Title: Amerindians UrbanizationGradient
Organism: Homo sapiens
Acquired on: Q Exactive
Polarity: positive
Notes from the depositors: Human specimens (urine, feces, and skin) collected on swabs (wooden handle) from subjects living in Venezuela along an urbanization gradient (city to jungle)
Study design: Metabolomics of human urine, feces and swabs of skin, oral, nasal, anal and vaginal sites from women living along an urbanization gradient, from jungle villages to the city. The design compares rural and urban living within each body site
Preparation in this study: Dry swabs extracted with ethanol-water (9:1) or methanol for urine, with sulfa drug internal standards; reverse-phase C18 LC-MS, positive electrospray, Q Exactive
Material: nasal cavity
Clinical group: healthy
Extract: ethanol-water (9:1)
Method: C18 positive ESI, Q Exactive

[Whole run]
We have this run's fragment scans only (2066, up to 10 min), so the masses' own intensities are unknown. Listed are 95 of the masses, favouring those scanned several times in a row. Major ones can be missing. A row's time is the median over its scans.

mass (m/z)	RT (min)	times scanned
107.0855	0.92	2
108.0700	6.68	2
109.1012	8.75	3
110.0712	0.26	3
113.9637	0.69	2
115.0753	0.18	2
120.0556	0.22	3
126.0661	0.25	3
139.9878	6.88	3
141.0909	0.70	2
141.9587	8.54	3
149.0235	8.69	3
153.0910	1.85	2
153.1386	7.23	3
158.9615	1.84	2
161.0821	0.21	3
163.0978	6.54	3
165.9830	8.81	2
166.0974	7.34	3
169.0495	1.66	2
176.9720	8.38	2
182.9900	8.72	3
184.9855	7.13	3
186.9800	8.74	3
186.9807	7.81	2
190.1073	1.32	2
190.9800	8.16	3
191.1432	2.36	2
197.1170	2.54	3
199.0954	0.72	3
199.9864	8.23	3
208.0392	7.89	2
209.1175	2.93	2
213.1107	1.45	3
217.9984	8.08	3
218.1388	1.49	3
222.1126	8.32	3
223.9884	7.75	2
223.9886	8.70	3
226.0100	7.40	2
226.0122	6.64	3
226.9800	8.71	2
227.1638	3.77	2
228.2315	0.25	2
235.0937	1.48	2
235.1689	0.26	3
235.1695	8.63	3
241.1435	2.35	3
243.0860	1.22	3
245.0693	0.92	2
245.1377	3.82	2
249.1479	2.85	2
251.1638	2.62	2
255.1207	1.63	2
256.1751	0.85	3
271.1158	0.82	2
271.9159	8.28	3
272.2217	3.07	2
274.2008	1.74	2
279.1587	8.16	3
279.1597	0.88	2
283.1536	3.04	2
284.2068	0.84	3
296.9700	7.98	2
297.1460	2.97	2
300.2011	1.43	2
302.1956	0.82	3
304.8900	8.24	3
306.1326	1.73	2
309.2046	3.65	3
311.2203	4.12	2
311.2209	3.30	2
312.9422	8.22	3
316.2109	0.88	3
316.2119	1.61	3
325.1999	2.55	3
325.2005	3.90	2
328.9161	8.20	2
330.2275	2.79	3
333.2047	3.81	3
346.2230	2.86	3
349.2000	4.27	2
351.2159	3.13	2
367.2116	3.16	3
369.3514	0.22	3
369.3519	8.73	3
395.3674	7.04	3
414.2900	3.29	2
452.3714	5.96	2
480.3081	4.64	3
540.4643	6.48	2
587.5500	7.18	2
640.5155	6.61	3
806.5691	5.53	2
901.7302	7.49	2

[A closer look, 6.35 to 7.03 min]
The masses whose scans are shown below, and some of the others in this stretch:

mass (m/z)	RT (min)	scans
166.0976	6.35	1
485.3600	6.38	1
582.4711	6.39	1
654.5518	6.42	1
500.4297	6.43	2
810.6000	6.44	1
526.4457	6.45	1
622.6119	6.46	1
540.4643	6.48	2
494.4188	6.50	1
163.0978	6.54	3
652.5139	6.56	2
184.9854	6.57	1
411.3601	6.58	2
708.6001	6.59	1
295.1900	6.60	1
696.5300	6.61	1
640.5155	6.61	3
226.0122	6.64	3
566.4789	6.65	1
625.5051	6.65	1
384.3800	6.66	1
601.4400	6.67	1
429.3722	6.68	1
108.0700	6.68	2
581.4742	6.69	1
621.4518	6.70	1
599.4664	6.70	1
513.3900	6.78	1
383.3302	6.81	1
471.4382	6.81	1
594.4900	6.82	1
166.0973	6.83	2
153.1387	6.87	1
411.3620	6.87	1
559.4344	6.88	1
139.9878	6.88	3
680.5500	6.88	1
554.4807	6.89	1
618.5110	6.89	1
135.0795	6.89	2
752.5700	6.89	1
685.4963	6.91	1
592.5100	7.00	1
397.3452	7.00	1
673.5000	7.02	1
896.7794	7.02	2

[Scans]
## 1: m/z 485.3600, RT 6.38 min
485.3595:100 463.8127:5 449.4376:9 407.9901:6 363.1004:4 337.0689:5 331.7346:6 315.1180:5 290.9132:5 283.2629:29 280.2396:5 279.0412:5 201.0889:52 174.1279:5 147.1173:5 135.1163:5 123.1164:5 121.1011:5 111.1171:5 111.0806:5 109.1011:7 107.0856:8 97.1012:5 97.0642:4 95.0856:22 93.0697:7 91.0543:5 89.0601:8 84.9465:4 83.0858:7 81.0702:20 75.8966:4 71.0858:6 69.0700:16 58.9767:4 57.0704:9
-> Likely formula C29H50O4 ([M+Na]+, ion C29H50NaO4+). This ion alone may not settle the call. (p = 0.91).
Peak assignments: 57.0704 C4H9+; 69.0700 C5H9+; 71.0858 C5H11+; 81.0702 C6H9+; 83.0858 C6H11+; 91.0543 C7H7+; 93.0697 C7H9+; 95.0856 C7H11+; 97.0642 C6H9O+; 97.1012 C7H13+; 107.0856 C8H11+; 109.1011 C8H13+; 111.0806 C7H11O+; 111.1171 C8H15+; 123.1164 C9H15+; 135.1163 C10H15+; 147.1173 C11H15+; 201.0889 C11H14NaO2+; 283.2629 C18H35O2+; 485.3595 precursor

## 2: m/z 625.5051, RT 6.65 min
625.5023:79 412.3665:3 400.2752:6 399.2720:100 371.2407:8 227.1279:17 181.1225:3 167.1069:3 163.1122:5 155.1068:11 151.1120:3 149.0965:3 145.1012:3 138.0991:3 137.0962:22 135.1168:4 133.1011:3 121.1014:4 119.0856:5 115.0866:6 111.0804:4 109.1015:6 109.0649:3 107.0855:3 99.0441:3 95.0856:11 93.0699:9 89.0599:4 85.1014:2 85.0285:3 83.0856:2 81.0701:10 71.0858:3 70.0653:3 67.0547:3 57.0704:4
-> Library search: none. Candidate ion formulas, none certain: C37H69O7+, score 0.56. Top candidate: [M+H]+ of C37H68O7. If C37H69O7+: fragment formulas: 399.2720 C22H39O6+, 371.2407 C20H35O6+, 227.1279 C12H19O4+, 163.1122 C11H15O+, 155.1068 C9H15O2+, 137.0962 C9H13O+, 135.1168 C10H15+, 119.0856 C9H11+, 111.0804 C7H11O+, 109.1015 C8H13+, 95.0856 C7H11+, 93.0699 C7H9+, 81.0701 C6H9+.

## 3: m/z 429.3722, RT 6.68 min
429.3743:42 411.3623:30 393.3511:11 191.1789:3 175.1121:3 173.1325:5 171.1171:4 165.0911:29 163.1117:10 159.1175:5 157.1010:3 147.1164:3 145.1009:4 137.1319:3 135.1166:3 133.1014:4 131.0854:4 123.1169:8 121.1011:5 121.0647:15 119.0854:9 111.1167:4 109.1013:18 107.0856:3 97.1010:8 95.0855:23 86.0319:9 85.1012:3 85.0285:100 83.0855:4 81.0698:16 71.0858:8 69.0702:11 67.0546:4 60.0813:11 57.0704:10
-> Tentative composition C29H49O2+. A better scan would help confirm this. (p = 0.67).
Peak assignments: 57.0704 C4H9+; 67.0546 C5H7+; 69.0702 C5H9+; 71.0858 C5H11+; 81.0698 C6H9+; 83.0855 C6H11+; 85.0285 C4H5O2+; 95.0855 C7H11+; 97.1010 C7H13+; 109.1013 C8H13+; 119.0854 C9H11+; 121.0647 C8H9O+; 123.1169 C9H15+; 145.1009 C11H13+; 159.1175 C12H15+; 163.1117 C11H15O+; 165.0911 C10H13O2+; 173.1325 C13H17+; 393.3511 C29H45+ loss of 2 H2O; 411.3623 C29H47O+ loss of H2O; 429.3743 precursor

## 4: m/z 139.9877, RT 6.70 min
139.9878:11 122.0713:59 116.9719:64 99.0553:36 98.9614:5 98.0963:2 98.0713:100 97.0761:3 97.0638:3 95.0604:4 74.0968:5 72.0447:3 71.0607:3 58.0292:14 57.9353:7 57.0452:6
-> Likely inorganic or metal-containing ion. A better scan would help confirm this. (p = 0.78)

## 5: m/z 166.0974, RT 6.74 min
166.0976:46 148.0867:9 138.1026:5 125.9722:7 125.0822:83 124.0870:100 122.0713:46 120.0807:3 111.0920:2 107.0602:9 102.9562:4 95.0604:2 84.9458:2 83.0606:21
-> Likely formula C8H11N3O ([M+H]+, ion C8H12N3O+). (p = 0.87).
Possible structures for C8H11N3O [M+H]+ (probability): N-[(2-methylpyrimidin-4-yl)methyl]acetamide, CC(=O)NCc1ccnc(C)n1 (0.05); CC(=O)Cc1cnc(C)nc1N (in silico) (0.05); Cc1ncc(CCC=O)c(N)n1 (in silico) (0.03); something else (0.87)
Peak assignments: 83.0606 C4H7N2+ loss of C4H5NO; 107.0602 C6H7N2+ loss of C2H5NO; 122.0713 C6H8N3+ loss of C2H4O; 124.0870 C6H10N3+ loss of C2H2O; 138.1026 C7H12N3+ loss of CO; 148.0867 C8H10N3+ loss of H2O; 166.0976 precursor

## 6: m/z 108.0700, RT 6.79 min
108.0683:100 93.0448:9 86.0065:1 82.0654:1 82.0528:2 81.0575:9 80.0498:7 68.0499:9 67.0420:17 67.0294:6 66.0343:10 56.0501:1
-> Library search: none. Formula: undetermined. Fragments with one fitting formula: 93.0448 C5H5N2+, 80.0498 C5H6N+, 68.0499 C4H6N+, 67.0294 C3H3N2+, 66.0343 C4H4N+.

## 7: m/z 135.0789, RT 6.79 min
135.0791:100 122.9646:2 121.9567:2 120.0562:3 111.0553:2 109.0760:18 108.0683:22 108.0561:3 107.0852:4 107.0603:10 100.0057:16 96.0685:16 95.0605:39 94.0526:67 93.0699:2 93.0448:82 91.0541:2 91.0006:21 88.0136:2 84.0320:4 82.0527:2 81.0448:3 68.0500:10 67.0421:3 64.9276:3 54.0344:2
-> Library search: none. Formula: undetermined. Mass differences fit HCN to 108.0683. Fragments with one fitting formula: 107.0603 C6H7N2+, 95.0605 C5H7N2+, 93.0448 C5H5N2+, 68.0500 C4H6N+.

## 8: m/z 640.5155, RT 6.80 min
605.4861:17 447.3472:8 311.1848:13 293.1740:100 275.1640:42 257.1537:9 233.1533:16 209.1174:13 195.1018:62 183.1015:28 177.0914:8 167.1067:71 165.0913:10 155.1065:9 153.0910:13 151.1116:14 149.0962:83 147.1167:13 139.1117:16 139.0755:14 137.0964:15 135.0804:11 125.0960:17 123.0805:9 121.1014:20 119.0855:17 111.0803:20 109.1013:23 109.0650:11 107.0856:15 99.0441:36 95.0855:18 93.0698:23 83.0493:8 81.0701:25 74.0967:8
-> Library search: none. Candidate ion formulas, none certain: C37H70NO7+, score 0.55. If C37H70NO7+: fragments: 311.1848 C17H27O5+, 293.1740 C17H25O4+, 275.1640 C17H23O3+, 257.1537 C17H21O2+, 233.1533 C15H21O2+, 209.1174 C12H17O3+, 195.1018 C11H15O3+, 183.1015 C10H15O3+, 177.0914 C11H13O2+, 167.1067 C10H15O2+, 165.0913 C10H13O2+, 155.1065 C9H15O2+, 153.0910 C9H13O2+, 151.1116 C10H15O+, 149.0962 C10H13O+, 147.1167 C11H15+, 139.1117 C9H15O+, 139.0755 C8H11O2+, 137.0964 C9H13O+, 135.0804 C9H11O+, 119.0855 C9H11+, 111.0803 C7H11O+, 109.1013 C8H13+, 109.0650 C7H9O+, 107.0856 C8H11+, 99.0441 C5H7O2+, 95.0855 C7H11+, 93.0698 C7H9+, 83.0493 C5H7O+, 81.0701 C6H9+, 74.0967 C4H12N+.

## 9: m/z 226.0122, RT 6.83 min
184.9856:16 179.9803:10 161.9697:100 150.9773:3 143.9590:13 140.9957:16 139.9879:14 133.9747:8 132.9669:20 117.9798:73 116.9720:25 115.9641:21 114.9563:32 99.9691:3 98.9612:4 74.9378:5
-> Likely inorganic or metal-containing ion. (p = 0.80)

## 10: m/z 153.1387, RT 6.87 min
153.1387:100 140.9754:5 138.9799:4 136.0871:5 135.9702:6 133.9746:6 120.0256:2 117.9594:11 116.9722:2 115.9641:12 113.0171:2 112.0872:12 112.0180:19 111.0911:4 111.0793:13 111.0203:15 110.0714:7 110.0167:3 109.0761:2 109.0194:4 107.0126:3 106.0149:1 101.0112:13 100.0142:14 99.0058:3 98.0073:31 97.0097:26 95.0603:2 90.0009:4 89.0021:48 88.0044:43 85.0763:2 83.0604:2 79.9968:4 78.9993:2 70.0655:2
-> Ion formula C9H17N2+; adduct and structure open. This ion alone may not settle the call. Some main peaks are unassigned, so the spectrum may be mixed.

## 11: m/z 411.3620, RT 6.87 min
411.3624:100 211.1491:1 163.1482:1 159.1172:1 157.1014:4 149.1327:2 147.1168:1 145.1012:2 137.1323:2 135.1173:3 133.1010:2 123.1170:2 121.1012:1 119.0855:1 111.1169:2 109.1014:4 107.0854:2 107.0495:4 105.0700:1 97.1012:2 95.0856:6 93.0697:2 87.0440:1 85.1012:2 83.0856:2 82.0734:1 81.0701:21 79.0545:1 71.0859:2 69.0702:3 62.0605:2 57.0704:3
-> Likely formula C29H46O ([M+H]+, ion C29H47O+). (p = 0.81). Class: Steroids and steroid derivatives.
Possible structures (probability): Stigmasta-3,5-dien-7-one, CCC(CCC(C)C1CCC2C3C(=O)C=C4C=CCCC4(C)C3CCC12C)C(C)C as [M+H]+ (0.32); CCC(CCC(C)C1CCC2C3C(=O)C=C4CC(O)CCC4(C)C3CCC12C)C(C)C as [M+H-H2O]+ (0.06); Stigmasta-4,6-dien-3-one, CCC(CCC(C)C1CCC2C3C=CC4=CC(=O)CCC4(C)C3CCC12C)C(C)C as [M+H]+ (0.04); something else (0.58)
Peak assignments: 57.0704 C4H9+; 69.0702 C5H9+; 71.0859 C5H11+; 81.0701 C6H9+; 83.0856 C6H11+; 85.1012 C6H13+; 93.0697 C7H9+; 95.0856 C7H11+; 97.1012 C7H13+; 107.0495 C7H7O+; 107.0854 C8H11+; 109.1014 C8H13+; 111.1169 C8H15+; 123.1170 C9H15+; 135.1173 C10H15+; 137.1323 C10H17+; 145.1012 C11H13+; 149.1327 C11H17+; 157.1014 C12H13+; 163.1482 C12H19+; 411.3624 precursor

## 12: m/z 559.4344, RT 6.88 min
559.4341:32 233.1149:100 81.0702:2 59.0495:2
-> Tentative composition C33H60NaO5+. This ion alone may not settle the call. (p = 0.51).
Peak assignments: 233.1149 C12H18NaO3+; 559.4341 precursor

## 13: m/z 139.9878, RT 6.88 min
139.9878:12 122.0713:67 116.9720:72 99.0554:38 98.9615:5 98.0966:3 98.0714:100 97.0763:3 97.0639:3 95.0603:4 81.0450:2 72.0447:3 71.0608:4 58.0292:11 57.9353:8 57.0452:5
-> Likely inorganic or metal-containing ion. A better scan would help confirm this. (p = 0.78)

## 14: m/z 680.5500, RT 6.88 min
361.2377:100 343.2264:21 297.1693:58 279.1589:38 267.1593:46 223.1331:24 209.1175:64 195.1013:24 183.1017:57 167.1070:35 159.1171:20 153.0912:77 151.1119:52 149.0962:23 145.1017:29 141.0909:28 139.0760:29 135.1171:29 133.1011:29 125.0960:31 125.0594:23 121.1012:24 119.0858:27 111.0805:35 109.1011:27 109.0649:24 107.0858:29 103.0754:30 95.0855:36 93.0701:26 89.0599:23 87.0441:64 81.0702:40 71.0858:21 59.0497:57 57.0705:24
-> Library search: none. Candidate ion formulas, none certain: C40H74NO7+, score 0.17. Fragments with one fitting formula: 159.1171 C12H15+, 145.1017 C11H13+, 135.1171 C10H15+, 119.0858 C9H11+, 109.1011 C8H13+, 107.0858 C8H11+, 95.0855 C7H11+, 93.0701 C7H9+, 89.0599 C4H9O2+, 87.0441 C4H7O2+, 81.0702 C6H9+, 71.0858 C5H11+, 59.0497 C3H7O+, 57.0705 C4H9+. Often a marker: 89.0599 (polyethylene glycol unit); isomers are possible.

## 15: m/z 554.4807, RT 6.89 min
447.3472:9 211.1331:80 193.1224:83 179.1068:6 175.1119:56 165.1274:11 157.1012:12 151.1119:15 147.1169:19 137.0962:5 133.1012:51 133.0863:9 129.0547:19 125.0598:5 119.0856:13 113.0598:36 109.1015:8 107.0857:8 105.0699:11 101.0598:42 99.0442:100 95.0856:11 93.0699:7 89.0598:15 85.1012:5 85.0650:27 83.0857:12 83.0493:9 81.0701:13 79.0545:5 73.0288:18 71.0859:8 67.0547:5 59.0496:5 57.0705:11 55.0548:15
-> Tentative composition C33H64NO5+. A better scan would help confirm this. (p = 0.73).
Peak assignments: 55.0548 C4H7+; 57.0705 C4H9+; 59.0496 C3H7O+; 67.0547 C5H7+; 71.0859 C5H11+; 73.0288 C3H5O2+; 79.0545 C6H7+; 81.0701 C6H9+; 83.0493 C5H7O+; 83.0857 C6H11+; 85.0650 C5H9O+; 85.1012 C6H13+; 93.0699 C7H9+; 95.0856 C7H11+; 99.0442 C5H7O2+; 101.0598 C5H9O2+; 105.0699 C8H9+; 107.0857 C8H11+; 109.1015 C8H13+; 113.0598 C6H9O2+; 119.0856 C9H11+; 125.0598 C7H9O2+; 129.0547 C6H9O3+; 137.0962 C9H13O+; 147.1169 C11H15+; 151.1119 C10H15O+; 157.1012 C12H13+; 165.1274 C11H17O+; 175.1119 C12H15O+; 179.1068 C11H15O2+; 193.1224 C12H17O2+; 211.1331 C12H19O3+

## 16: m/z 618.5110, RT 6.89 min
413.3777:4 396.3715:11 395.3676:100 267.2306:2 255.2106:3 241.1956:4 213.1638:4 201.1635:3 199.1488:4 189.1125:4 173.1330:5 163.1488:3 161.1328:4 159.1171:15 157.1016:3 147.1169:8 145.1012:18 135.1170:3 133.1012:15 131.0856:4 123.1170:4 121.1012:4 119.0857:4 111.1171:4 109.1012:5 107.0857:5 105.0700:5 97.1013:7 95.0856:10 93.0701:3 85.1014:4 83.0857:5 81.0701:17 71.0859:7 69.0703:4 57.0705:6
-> Likely formula C38H64O5 ([M+NH4]+, ion C38H68NO5+). (p = 0.78).
Peak assignments: 57.0705 C4H9+; 69.0703 C5H9+; 71.0859 C5H11+; 81.0701 C6H9+; 83.0857 C6H11+; 95.0856 C7H11+; 97.1013 C7H13+; 105.0700 C8H9+; 107.0857 C8H11+; 109.1012 C8H13+; 145.1012 C11H13+; 147.1169 C11H15+; 159.1171 C12H15+; 161.1328 C12H17+; 173.1330 C13H17+; 199.1488 C15H19+; 395.3676 C29H47+

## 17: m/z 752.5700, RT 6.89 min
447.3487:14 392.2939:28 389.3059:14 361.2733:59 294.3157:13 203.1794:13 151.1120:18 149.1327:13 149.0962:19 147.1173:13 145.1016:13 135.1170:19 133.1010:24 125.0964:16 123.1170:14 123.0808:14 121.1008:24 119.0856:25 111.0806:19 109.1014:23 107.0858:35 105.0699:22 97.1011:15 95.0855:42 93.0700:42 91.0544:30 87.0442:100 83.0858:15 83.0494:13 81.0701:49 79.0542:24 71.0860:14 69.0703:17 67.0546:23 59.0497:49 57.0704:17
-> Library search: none. Candidate ion formulas, none certain: C43H78NO9+, score 0.22. Fragments with one fitting formula: 149.1327 C11H17+, 147.1173 C11H15+, 145.1016 C11H13+, 135.1170 C10H15+, 123.1170 C9H15+, 119.0856 C9H11+, 109.1014 C8H13+, 107.0858 C8H11+, 105.0699 C8H9+, 97.1011 C7H13+, 95.0855 C7H11+, 93.0700 C7H9+, 91.0544 C7H7+, 87.0442 C4H7O2+, 83.0858 C6H11+, 81.0701 C6H9+, 79.0542 C6H7+, 71.0860 C5H11+, 69.0703 C5H9+, 67.0546 C5H7+, 59.0497 C3H7O+, 57.0704 C4H9+. Often a marker: 91.0544 (benzyl or tropylium); isomers are possible.

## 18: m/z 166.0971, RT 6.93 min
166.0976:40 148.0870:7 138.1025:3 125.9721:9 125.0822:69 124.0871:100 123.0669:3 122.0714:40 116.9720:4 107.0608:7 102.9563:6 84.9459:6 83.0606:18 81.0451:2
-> Likely formula C8H11N3O ([M+H]+, ion C8H12N3O+). (p = 0.87).
Possible structures for C8H11N3O [M+H]+ (probability): N-[(2-methylpyrimidin-4-yl)methyl]acetamide, CC(=O)NCc1ccnc(C)n1 (0.05); CC(=O)Cc1cnc(C)nc1N (in silico) (0.05); Cc1ncc(CCC=O)c(N)n1 (in silico) (0.03); something else (0.87)
Peak assignments: 83.0606 C4H7N2+ loss of C4H5NO; 107.0608 C6H7N2+ loss of C2H5NO; 122.0714 C6H8N3+ loss of C2H4O; 124.0871 C6H10N3+ loss of C2H2O; 148.0870 C8H10N3+ loss of H2O; 166.0976 precursor

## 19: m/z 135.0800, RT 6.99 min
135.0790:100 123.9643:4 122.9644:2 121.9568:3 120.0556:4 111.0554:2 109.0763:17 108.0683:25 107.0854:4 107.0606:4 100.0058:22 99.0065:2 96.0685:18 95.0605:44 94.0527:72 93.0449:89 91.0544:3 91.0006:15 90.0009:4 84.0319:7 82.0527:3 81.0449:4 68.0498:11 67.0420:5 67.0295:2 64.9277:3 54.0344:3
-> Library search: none. Formula: undetermined. Mass differences fit HCN to 108.0683. Fragments with one fitting formula: 95.0605 C5H7N2+, 93.0449 C5H5N2+, 81.0449 C4H5N2+, 68.0498 C4H6N+.

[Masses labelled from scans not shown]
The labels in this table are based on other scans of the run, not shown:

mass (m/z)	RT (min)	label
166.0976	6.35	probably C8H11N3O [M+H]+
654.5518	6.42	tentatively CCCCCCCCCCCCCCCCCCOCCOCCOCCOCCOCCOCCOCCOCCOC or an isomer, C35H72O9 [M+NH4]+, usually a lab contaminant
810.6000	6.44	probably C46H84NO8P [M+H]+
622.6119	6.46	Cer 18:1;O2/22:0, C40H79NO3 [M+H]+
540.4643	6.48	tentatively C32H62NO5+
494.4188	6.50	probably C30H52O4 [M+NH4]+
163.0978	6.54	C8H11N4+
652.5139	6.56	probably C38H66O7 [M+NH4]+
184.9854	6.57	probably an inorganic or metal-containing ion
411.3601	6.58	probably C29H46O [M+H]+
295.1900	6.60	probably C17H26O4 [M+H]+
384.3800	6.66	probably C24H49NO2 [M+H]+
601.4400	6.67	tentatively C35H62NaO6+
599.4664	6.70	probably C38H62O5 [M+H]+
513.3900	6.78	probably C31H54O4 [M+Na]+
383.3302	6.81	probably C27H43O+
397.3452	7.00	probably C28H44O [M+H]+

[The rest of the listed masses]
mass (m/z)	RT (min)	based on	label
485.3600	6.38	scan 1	probably C29H50O4 [M+Na]+
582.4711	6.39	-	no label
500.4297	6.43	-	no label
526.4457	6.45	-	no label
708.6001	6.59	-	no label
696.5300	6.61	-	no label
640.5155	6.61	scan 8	no label
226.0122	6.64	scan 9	probably an inorganic or metal-containing ion
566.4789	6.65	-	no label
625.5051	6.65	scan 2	no label
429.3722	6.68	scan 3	tentatively C29H49O2+
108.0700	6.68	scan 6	no label
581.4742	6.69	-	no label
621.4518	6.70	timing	probably [M+Na]+ of the molecule that gives 599.4664 (C38H62O5)
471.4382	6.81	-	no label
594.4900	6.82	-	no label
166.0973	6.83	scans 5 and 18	probably C8H11N3O [M+H]+
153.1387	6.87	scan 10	probably C9H17N2+ (the spectrum may be mixed)
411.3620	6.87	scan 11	probably C29H46O [M+H]+
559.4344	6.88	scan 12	tentatively C33H60NaO5+
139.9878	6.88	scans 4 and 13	probably an inorganic or metal-containing ion
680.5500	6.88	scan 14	no label
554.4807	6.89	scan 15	tentatively C33H64NO5+
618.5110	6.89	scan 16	probably C38H64O5 [M+NH4]+
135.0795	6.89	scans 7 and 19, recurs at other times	no label (perhaps background, or a peak's tail)
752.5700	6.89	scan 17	no label
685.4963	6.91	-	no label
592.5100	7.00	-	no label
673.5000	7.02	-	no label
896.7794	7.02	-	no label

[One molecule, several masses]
- At 6.70 min, 2 masses probably come from one molecule, C38H62O5: 599.4664 [M+H]+ and 621.4518 [M+Na]+.